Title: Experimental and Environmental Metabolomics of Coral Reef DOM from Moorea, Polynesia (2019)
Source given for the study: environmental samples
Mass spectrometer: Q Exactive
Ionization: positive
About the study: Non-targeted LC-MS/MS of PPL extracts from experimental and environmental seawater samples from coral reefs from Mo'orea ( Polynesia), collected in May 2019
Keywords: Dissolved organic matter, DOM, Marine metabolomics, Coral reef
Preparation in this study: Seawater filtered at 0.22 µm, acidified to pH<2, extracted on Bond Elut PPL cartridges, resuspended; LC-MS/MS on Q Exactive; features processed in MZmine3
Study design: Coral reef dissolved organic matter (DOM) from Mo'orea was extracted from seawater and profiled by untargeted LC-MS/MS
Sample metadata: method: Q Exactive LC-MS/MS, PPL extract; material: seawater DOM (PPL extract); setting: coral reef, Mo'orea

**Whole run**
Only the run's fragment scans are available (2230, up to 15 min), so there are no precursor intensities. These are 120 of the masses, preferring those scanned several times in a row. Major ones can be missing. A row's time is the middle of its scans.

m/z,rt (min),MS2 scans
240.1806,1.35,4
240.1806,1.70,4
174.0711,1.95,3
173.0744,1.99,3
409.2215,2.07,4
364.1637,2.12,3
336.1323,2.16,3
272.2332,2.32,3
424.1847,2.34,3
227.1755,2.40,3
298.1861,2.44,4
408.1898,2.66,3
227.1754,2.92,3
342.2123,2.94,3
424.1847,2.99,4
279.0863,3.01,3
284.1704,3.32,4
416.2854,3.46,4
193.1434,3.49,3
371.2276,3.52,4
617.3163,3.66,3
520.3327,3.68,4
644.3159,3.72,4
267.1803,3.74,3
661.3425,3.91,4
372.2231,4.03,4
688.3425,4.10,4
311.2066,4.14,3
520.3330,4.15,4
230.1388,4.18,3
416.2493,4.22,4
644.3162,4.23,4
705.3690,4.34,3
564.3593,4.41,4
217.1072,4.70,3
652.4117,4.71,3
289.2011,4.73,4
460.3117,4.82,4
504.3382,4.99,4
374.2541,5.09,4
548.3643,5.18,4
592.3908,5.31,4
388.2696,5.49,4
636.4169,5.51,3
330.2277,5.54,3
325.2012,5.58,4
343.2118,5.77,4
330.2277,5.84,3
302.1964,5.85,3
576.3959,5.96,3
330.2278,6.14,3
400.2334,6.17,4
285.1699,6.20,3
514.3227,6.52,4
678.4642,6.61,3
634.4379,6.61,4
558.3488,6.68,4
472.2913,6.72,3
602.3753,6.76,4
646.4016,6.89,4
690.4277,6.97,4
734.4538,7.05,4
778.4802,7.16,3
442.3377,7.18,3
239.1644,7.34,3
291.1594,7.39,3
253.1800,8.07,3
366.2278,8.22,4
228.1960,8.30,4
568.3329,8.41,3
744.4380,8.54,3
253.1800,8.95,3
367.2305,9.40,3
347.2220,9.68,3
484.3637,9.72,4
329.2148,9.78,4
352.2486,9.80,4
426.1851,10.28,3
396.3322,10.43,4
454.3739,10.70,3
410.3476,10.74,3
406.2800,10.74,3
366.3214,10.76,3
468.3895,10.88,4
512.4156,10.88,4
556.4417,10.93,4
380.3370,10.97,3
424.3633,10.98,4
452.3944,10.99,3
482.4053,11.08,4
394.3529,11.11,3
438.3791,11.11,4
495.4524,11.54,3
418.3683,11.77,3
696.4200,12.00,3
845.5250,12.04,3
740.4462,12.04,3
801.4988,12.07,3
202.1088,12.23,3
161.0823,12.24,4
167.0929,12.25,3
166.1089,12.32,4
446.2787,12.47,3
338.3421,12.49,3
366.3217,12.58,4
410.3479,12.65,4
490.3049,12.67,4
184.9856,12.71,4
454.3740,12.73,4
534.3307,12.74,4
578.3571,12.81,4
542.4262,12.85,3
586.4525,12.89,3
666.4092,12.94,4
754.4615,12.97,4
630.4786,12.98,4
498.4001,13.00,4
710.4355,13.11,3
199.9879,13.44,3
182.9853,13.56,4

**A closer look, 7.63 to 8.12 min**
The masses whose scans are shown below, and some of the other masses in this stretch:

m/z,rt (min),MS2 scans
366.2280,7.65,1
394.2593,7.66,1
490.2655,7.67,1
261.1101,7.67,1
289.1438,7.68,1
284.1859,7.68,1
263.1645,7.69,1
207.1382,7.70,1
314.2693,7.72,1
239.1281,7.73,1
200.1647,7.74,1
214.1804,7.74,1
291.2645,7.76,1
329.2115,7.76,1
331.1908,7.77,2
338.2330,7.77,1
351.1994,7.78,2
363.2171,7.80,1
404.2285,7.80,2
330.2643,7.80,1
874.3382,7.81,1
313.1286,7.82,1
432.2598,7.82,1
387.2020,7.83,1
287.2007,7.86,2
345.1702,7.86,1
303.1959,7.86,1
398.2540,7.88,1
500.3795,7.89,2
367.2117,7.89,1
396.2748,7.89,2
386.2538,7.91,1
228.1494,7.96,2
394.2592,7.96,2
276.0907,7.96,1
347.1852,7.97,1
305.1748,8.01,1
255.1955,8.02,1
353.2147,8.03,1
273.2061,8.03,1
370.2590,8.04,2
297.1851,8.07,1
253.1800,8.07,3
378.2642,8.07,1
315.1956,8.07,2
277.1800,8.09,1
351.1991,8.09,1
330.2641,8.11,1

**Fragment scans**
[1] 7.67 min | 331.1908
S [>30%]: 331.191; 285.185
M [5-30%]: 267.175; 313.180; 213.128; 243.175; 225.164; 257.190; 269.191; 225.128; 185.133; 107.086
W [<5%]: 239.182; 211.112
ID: The ion is C20H27O4+.
Annotated peaks: 107.086 C8H11+; 185.133 C14H17+; 211.112 C15H15O+; 213.128 C15H17O+; 225.128 C16H17O+; 225.164 C17H21+; 243.175 C17H23O+ (loss of C3H4O3); 257.190 C18H25O+ (loss of C2H2O3); 267.175 C19H23O+ (loss of CH2O2 + H2O); 269.191 C19H25O+ (loss of CH2O3); 285.185 C19H25O2+ (loss of CH2O2); 313.180 C20H25O3+ (loss of H2O); 331.191 precursor

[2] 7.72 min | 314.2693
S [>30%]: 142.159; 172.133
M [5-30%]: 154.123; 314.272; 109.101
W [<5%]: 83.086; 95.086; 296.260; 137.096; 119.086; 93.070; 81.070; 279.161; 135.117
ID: The ion is C18H36NO3+.
Annotated peaks: 109.101 C8H13+; 142.159 C9H20N+; 154.123 C9H16NO+; 172.133 C9H18NO2+; 314.272 precursor

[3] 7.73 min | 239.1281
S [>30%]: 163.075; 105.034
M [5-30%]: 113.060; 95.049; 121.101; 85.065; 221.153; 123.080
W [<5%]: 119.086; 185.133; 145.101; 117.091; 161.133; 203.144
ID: Ion C13H19O4+, likely [M+H]+ of C13H18O4; structure open. Class: Benzene and substituted derivatives.
Annotated peaks: 85.065 C5H9O+; 95.049 C6H7O+; 105.034 C7H5O+; 113.060 C6H9O2+; 117.091 C6H13O2+; 119.086 C9H11+; 121.101 C9H13+; 123.080 C8H11O+; 145.101 C11H13+ (loss of C2H6O4); 163.075 C10H11O2+ (loss of C3H8O2)

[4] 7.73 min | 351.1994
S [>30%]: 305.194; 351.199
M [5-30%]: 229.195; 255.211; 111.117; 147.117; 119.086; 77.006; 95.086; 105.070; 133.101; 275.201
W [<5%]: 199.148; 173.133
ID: Best ion formula, uncertain: C20H31O3S+.
Annotated peaks: 77.006 C2H5OS+; 95.086 C7H11+; 105.070 C8H9+; 111.117 C8H15+; 119.086 C9H11+; 147.117 C11H15+; 173.133 C13H17+; 199.148 C15H19+; 229.195 C17H25+; 255.211 C19H27+ (loss of CH4O3S); 275.201 C18H27O2+ (loss of C2H4OS); 305.194 C19H29OS+ (loss of CH2O2); 351.199 precursor

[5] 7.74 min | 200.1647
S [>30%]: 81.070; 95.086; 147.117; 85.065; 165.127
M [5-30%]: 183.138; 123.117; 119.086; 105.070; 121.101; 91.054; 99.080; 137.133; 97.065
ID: The ion is C11H22NO2+.
Annotated peaks: 81.070 C6H9+; 85.065 C5H9O+; 91.054 C7H7+; 95.086 C7H11+; 97.065 C6H9O+; 99.080 C6H11O+; 105.070 C8H9+; 119.086 C9H11+; 121.101 C9H13+; 123.117 C9H15+ (loss of C2H7NO2); 137.133 C10H17+ (loss of CH5NO2); 147.117 C11H15+ (loss of 2 H2O + NH3); 165.127 C11H17O+ (loss of H2O + NH3); 183.138 C11H19O2+ (loss of NH3)

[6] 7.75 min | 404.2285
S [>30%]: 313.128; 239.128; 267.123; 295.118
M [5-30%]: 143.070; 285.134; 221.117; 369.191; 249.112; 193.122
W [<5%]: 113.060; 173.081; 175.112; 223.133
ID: Best ion formula, uncertain: C19H34NO8+. This scan alone may not settle the call. Much of the strong signal is not assigned to this ion.

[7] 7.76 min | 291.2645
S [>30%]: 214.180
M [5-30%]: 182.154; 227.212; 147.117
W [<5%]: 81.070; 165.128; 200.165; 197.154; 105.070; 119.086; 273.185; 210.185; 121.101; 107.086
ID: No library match. Candidate ion formulas, none certain: C15H35N2O3+, score 0.12.

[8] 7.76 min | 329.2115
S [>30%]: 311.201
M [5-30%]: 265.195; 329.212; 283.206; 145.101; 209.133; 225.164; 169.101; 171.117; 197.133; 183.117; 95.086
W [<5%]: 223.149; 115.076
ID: The ion is C21H29O3+.
Annotated peaks: 95.086 C7H11+; 145.101 C11H13+; 169.101 C13H13+; 171.117 C13H15+; 183.117 C14H15+; 197.133 C15H17+; 209.133 C16H17+; 223.149 C17H19+; 225.164 C17H21+; 265.195 C20H25+ (loss of CH2O2 + H2O); 283.206 C20H27O+ (loss of CH2O2); 311.201 C21H27O2+ (loss of H2O); 329.212 precursor

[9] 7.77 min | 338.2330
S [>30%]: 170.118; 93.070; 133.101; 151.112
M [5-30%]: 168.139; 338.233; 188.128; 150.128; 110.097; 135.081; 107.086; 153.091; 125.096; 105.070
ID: The ion is C19H32NO4+.
Annotated peaks: 93.070 C7H9+; 105.070 C8H9+; 107.086 C8H11+; 110.097 C7H12N+; 125.096 C8H13O+; 135.081 C9H11O+; 150.128 C10H16N+; 151.112 C10H15O+; 153.091 C9H13O2+; 168.139 C10H18NO+; 170.118 C9H16NO2+; 188.128 C9H18NO3+; 338.233 precursor

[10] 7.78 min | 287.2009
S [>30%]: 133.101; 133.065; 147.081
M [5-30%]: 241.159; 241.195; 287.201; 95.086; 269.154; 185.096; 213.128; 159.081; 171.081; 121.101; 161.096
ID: The ion is C19H27O2+.
Annotated peaks: 95.086 C7H11+; 121.101 C9H13+; 133.065 C9H9O+; 147.081 C10H11O+; 159.081 C11H11O+; 161.096 C11H13O+; 171.081 C12H11O+; 185.096 C13H13O+; 213.128 C15H17O+ (loss of C4H10O); 241.159 C17H21O+ (loss of C2H6O); 241.195 C18H25+ (loss of CH2O2); 287.201 precursor

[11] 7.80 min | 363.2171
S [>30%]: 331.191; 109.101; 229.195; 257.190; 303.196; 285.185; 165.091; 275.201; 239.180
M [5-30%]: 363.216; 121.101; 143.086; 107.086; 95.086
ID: Ion C21H31O5+, likely [M+H]+ of C21H30O5; structure open.
Annotated peaks: 95.086 C7H11+; 107.086 C8H11+; 109.101 C8H13+; 121.101 C9H13+; 143.086 C11H11+; 165.091 C10H13O2+; 229.195 C17H25+; 239.180 C18H23+; 257.190 C18H25O+; 275.201 C18H27O2+ (loss of C3H4O3); 285.185 C19H25O2+ (loss of C2H6O3); 303.196 C19H27O3+ (loss of C2H4O2); 331.191 C20H27O4+ (loss of CH4O); 363.216 precursor

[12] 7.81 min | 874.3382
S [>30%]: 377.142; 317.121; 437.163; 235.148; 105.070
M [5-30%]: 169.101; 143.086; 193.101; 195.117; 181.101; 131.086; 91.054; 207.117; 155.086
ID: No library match. No confident formula. By mass alone: 169.101 C13H13+, 155.086 C12H11+, 143.086 C11H11+, 131.086 C10H11+, 105.070 C8H9+, 91.054 C7H7+.

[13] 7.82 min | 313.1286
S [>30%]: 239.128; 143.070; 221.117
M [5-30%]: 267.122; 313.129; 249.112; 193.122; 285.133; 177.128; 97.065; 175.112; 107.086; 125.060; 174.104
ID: The ion is C15H21O7+.
Annotated peaks: 97.065 C6H9O+; 107.086 C8H11+; 125.060 C7H9O2+; 143.070 C7H11O3+; 175.112 C12H15O+; 177.128 C12H17O+; 193.122 C12H17O2+; 221.117 C13H17O3+ (loss of C2H4O4); 239.128 C13H19O4+ (loss of C2H2O3); 249.112 C14H17O4+ (loss of CH2O2 + H2O); 267.122 C14H19O5+ (loss of CH2O2); 285.133 C14H21O6+ (loss of CO); 313.129 precursor

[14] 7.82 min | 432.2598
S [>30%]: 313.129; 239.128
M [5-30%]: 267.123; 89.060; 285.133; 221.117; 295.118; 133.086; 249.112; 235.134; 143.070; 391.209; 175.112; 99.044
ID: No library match. Candidate ion formulas, none certain: C21H38NO8+, score 0.14. By mass alone: 143.070 C7H11O3+, 99.044 C5H7O2+, 89.060 C4H9O2+.

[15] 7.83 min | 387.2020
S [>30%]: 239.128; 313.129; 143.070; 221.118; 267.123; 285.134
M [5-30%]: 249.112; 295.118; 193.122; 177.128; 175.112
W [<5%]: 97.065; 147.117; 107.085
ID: Best ion formula, uncertain: C19H31O8+. May be an in-source fragment.
Annotated peaks: 97.065 C6H9O+; 143.070 C7H11O3+; 147.117 C11H15+; 175.112 C12H15O+; 177.128 C12H17O+; 193.122 C12H17O2+; 221.118 C13H17O3+; 239.128 C13H19O4+; 267.123 C14H19O5+; 285.134 C14H21O6+; 313.129 C15H21O7+ (loss of C4H10O)

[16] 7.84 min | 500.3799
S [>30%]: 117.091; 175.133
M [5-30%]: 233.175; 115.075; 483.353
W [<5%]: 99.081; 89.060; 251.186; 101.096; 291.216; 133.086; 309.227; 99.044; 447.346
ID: [M+NH4]+ of C24H50O9, probably PPG (8), CC(O)COC(C)COC(C)COC(C)COC(C)COC(C)COC(C)COC(C)CO.
Annotated peaks: 89.060 C4H9O2+ (piece *COC(C)CO); 99.081 C6H11O+; 115.075 C6H11O2+; 117.091 C6H13O2+; 175.133 C9H19O3+; 233.175 C12H25O4+; 483.353 C24H51O9+ (loss of NH3)
Ranked candidates for C24H50O9 [M+NH4]+: PPG (8), CC(O)COC(C)COC(C)COC(C)COC(C)COC(C)COC(C)COC(C)CO 0.77; OCCCOCCCOCCCOCCCOCCCOCCCOCCCOCCCO 0.05; CC(O)COC(C)COC(C)COC(C)COCC(C)OCC(C)OCC(C)OCC(C)O 0.04; not listed 0.14

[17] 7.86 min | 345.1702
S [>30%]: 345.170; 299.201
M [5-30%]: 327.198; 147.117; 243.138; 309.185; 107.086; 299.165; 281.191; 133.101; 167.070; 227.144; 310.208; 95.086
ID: Best ion formula, uncertain: C20H25O5+.
Annotated peaks: 95.086 C7H11+; 107.086 C8H11+; 147.117 C11H15+; 167.070 C9H11O3+; 227.144 C16H19O+; 243.138 C16H19O2+; 299.165 C19H23O3+ (loss of CH2O2); 345.170 precursor

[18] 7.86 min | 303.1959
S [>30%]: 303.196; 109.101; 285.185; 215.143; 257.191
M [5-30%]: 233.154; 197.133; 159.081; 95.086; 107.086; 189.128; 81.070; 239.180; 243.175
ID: Level 3: related to the [M+H]+ ion of 3,8,12,16-tetramethyl-7,18-dioxatricyclo[13.3.0.06,8]octadeca-2,11,15-trien-17-one, CC1=CCCC2(C)OC2CCC(C)=CC2OC(=O)C(C)=C2CC1, with -CH2 (-14.0157 Da). (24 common, 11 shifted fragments) Formula C19H26O3, [M+H]+. The scaffold is a hypothesis.
Annotated peaks: 81.070 C6H9+; 95.086 C7H11+; 107.086 C8H11+; 109.101 C8H13+; 159.081 C11H11O+; 189.128 C13H17O+; 197.133 C15H17+; 239.180 C18H23+ (loss of CH2O2 + H2O); 243.175 C17H23O+ (loss of C2H4O2); 285.185 C19H25O2+ (loss of H2O); 303.196 precursor

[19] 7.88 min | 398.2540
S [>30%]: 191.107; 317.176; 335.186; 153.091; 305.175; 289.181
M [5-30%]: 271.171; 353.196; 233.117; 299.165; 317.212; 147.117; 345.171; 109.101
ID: Best ion formula, uncertain: C21H36NO6+.
Annotated peaks: 109.101 C8H13+; 147.117 C11H15+; 153.091 C9H13O2+; 191.107 C12H15O2+; 289.181 C18H25O3+; 305.175 C18H25O4+; 317.212 C20H29O3+; 335.186 C19H27O5+; 353.196 C19H29O6+ (loss of C2H7N)

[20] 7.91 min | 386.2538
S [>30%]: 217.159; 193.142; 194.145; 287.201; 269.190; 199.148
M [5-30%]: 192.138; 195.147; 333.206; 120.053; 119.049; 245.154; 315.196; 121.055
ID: Best ion formula, uncertain: C20H36NO6+.

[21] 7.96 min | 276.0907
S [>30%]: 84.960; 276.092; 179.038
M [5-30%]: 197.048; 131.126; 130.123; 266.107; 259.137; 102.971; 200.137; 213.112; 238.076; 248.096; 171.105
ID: Probably not a sample metabolite as such: calcium adduct ion, CaC13H18NO3+.

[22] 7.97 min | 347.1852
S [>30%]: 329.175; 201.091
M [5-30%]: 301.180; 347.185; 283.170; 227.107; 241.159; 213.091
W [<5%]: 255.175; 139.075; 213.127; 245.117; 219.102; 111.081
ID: Ion C20H27O5+, likely [M+H]+ of C20H26O5; structure open. Class: Prenol lipids.
Annotated peaks: 139.075 C8H11O2+; 201.091 C13H13O2+; 213.091 C14H13O2+; 213.127 C15H17O+; 227.107 C15H15O2+; 241.159 C17H21O+; 255.175 C18H23O+ (loss of C2H4O4); 283.170 C19H23O2+ (loss of CH2O2 + H2O); 301.180 C19H25O3+ (loss of CH2O2); 329.175 C20H25O4+ (loss of H2O); 347.185 precursor

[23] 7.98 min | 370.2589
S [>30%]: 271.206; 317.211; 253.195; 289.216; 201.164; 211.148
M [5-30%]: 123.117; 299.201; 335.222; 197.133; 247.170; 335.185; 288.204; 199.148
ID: Ion C20H36NO5+, likely [M+NH4]+ of C20H32O5; structure open.
Annotated peaks: 123.117 C9H15+; 197.133 C15H17+; 199.148 C15H19+; 201.164 C15H21+; 253.195 C19H25+; 271.206 C19H27O+; 289.216 C19H29O2+; 299.201 C20H27O2+; 317.211 C20H29O3+ (loss of 2 H2O + NH3); 335.222 C20H31O4+ (loss of H2O + NH3)

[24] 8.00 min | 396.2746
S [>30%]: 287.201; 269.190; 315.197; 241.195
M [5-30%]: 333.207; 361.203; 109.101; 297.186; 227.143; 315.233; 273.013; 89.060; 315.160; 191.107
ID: Ion C22H38NO5+, likely [M+NH4]+ of C22H34O5; structure open.
Annotated peaks: 109.101 C8H13+; 191.107 C12H15O2+; 269.190 C19H25O+; 287.201 C19H27O2+; 315.233 C21H31O2+

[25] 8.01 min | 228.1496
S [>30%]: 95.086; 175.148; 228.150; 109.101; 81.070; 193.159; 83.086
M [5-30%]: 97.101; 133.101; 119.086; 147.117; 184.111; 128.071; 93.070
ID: Best ion formula, uncertain: C14H18N3+.
Annotated peaks: 81.070 C6H9+; 83.086 C6H11+; 93.070 C7H9+; 95.086 C7H11+; 97.101 C7H13+; 109.101 C8H13+; 119.086 C9H11+; 147.117 C11H15+ (loss of C3H3N3); 184.111 C13H14N+ (loss of CH4N2); 228.150 precursor

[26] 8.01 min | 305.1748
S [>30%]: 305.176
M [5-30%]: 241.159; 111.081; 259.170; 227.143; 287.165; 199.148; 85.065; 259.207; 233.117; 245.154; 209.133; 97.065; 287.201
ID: The ion is C18H25O4+.
Annotated peaks: 85.065 C5H9O+; 97.065 C6H9O+; 111.081 C7H11O+; 199.148 C15H19+; 209.133 C16H17+; 227.143 C16H19O+ (loss of C2H6O3); 233.117 C14H17O3+ (loss of C4H8O); 241.159 C17H21O+ (loss of CH2O2 + H2O); 245.154 C16H21O2+ (loss of C2H4O2); 259.170 C17H23O2+ (loss of CH2O2); 287.165 C18H23O3+ (loss of H2O); 305.176 precursor

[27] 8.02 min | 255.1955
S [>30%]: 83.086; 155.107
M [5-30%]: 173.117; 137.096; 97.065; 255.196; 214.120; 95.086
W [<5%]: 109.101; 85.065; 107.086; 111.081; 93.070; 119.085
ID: The ion is C15H27O3+.
Annotated peaks: 83.086 C6H11+; 95.086 C7H11+; 97.065 C6H9O+; 109.101 C8H13+; 137.096 C9H13O+; 155.107 C9H15O2+; 173.117 C9H17O3+ (loss of C6H10); 255.196 precursor

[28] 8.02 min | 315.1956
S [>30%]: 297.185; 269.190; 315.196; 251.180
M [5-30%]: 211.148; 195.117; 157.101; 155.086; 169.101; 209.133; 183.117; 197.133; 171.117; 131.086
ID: The ion is C20H27O3+. Class: Prenol lipids.
Annotated peaks: 131.086 C10H11+; 155.086 C12H11+; 157.101 C12H13+; 169.101 C13H13+; 171.117 C13H15+; 183.117 C14H15+; 195.117 C15H15+; 197.133 C15H17+; 209.133 C16H17+; 211.148 C16H19+; 251.180 C19H23+ (loss of CH2O2 + H2O); 269.190 C19H25O+ (loss of CH2O2); 297.185 C20H25O2+ (loss of H2O); 315.196 precursor

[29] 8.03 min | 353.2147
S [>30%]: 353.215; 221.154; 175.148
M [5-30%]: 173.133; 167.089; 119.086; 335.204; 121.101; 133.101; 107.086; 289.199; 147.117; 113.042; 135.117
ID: Ion C20H33O3S+, likely [M+H]+ of C20H32O3S; structure open.
Annotated peaks: 107.086 C8H11+; 113.042 C6H9S+; 119.086 C9H11+; 121.101 C9H13+; 135.117 C10H15+; 147.117 C11H15+; 167.089 C10H15S+; 173.133 C13H17+; 175.148 C13H19+; 221.154 C14H21O2+; 289.199 C19H29S+ (loss of CH2O2 + H2O); 335.204 C20H31O2S+ (loss of H2O); 353.215 precursor

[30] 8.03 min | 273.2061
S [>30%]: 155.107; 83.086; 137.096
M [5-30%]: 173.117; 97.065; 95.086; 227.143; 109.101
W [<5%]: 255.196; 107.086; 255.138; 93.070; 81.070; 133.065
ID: The ion is C15H29O4+.
Annotated peaks: 83.086 C6H11+; 95.086 C7H11+; 97.065 C6H9O+; 109.101 C8H13+; 137.096 C9H13O+; 155.107 C9H15O2+; 173.117 C9H17O3+; 255.196 C15H27O3+ (loss of H2O)

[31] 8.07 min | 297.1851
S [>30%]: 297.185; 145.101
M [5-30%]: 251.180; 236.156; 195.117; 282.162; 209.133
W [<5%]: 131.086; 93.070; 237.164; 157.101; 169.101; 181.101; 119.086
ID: The ion is C20H25O2+. Class: Prenol lipids.
Annotated peaks: 93.070 C7H9+; 119.086 C9H11+; 131.086 C10H11+; 145.101 C11H13+; 157.101 C12H13+; 169.101 C13H13+; 181.101 C14H13+; 195.117 C15H15+; 209.133 C16H17+ (loss of C4H8O2); 236.156 C18H20+•; 237.164 C18H21+ (loss of C2H4O2); 251.180 C19H23+ (loss of CH2O2); 282.162 C19H22O2+•; 297.185 precursor

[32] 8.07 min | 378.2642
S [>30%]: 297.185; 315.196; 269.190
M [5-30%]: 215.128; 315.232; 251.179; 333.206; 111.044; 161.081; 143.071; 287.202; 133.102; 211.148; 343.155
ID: The ion is C22H36NO4+.
Annotated peaks: 111.044 C6H7O2+; 143.071 C7H11O3+; 161.081 C7H13O4+; 215.128 C11H19O4+; 251.179 C19H23+; 269.190 C19H25O+; 287.202 C19H27O2+ (loss of C3H9NO2); 297.185 C20H25O2+; 315.196 C20H27O3+; 315.232 C21H31O2+ (loss of CH5NO2); 333.206 C20H29O4+ (loss of C2H7N)

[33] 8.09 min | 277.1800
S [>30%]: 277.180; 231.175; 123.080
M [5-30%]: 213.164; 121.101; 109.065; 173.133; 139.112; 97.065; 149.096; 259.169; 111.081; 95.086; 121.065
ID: [M+H]+ of C17H24O3; best candidate, uncertain: 13-Keto-8(14)-Podocarpen-18-oic acid, CC1(C(=O)O)CCCC2(C)C3CCC(=O)C=C3CCC12.
Annotated peaks: 95.086 C7H11+; 97.065 C6H9O+; 109.065 C7H9O+; 111.081 C7H11O+; 121.065 C8H9O+; 121.101 C9H13+; 123.080 C8H11O+; 139.112 C9H15O+; 149.096 C10H13O+; 173.133 C13H17+; 213.164 C16H21+ (loss of CH2O2 + H2O); 231.175 C16H23O+ (loss of CH2O2); 259.169 C17H23O2+ (loss of H2O); 277.180 precursor
Ranked candidates for C17H24O3 [M+H]+: 13-Keto-8(14)-Podocarpen-18-oic acid, CC1(C(=O)O)CCCC2(C)C3CCC(=O)C=C3CCC12 0.61; CC1(C(=O)O)CCC2C(CCC3=CC(=O)CCC32C)C1 0.04; CC(C)=C1CC(C)(C(=O)O)C23CCCC12CC(=O)CC3 0.03; not listed 0.32

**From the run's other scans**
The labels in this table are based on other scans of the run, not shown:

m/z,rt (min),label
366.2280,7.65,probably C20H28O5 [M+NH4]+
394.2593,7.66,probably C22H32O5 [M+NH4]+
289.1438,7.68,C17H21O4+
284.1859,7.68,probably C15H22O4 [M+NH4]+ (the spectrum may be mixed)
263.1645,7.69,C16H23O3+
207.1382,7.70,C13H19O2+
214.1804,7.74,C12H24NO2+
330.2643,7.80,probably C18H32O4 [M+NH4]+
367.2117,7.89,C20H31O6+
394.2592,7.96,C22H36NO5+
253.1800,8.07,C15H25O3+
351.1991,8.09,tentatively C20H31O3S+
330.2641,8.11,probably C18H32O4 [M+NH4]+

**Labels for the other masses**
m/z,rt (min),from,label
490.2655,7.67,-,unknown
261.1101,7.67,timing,probably [M+Na]+ of the molecule that gives 239.1281 (C13H18O4)
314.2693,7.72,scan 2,C18H36NO3+
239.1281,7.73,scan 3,probably C13H18O4 [M+H]+
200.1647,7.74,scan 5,C11H22NO2+
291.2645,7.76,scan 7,unknown
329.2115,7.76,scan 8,C21H29O3+
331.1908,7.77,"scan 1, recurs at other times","C20H27O4+ (perhaps background, or a peak's tail)"
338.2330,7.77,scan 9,C19H32NO4+
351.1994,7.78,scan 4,tentatively C20H31O3S+
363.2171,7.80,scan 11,probably C21H30O5 [M+H]+
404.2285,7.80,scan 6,tentatively C19H34NO8+ (the spectrum may be mixed)
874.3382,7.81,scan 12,unknown
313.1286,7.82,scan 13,C15H21O7+
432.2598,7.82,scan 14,unknown
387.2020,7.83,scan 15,tentatively C19H31O8+
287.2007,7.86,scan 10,C19H27O2+
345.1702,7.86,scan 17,tentatively C20H25O5+
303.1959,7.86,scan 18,probably C19H26O3 [M+H]+
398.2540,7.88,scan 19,tentatively C21H36NO6+
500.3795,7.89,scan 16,"likely PPG (8), C24H50O9 [M+NH4]+, usually a lab contaminant"
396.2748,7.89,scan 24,probably C22H34O5 [M+NH4]+
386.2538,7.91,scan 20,tentatively C20H36NO6+
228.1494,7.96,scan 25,tentatively C14H18N3+
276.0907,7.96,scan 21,probably a calcium adduct ion
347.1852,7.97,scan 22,probably C20H26O5 [M+H]+
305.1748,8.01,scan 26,C18H25O4+
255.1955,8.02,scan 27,C15H27O3+
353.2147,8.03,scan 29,probably C20H32O3S [M+H]+
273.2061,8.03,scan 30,C15H29O4+
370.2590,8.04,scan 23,probably C20H32O5 [M+NH4]+
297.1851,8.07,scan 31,C20H25O2+
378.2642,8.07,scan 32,C22H36NO4+
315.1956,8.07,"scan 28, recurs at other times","C20H27O3+ (perhaps background, or a peak's tail)"
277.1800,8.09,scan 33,"tentatively 13-Keto-8(14)-Podocarpen-18-oic acid, C17H24O3 [M+H]+"

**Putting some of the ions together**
- At 7.73 min, 2 masses probably come from one molecule, C13H18O4: 239.1281 [M+H]+ and 261.1101 [M+Na]+.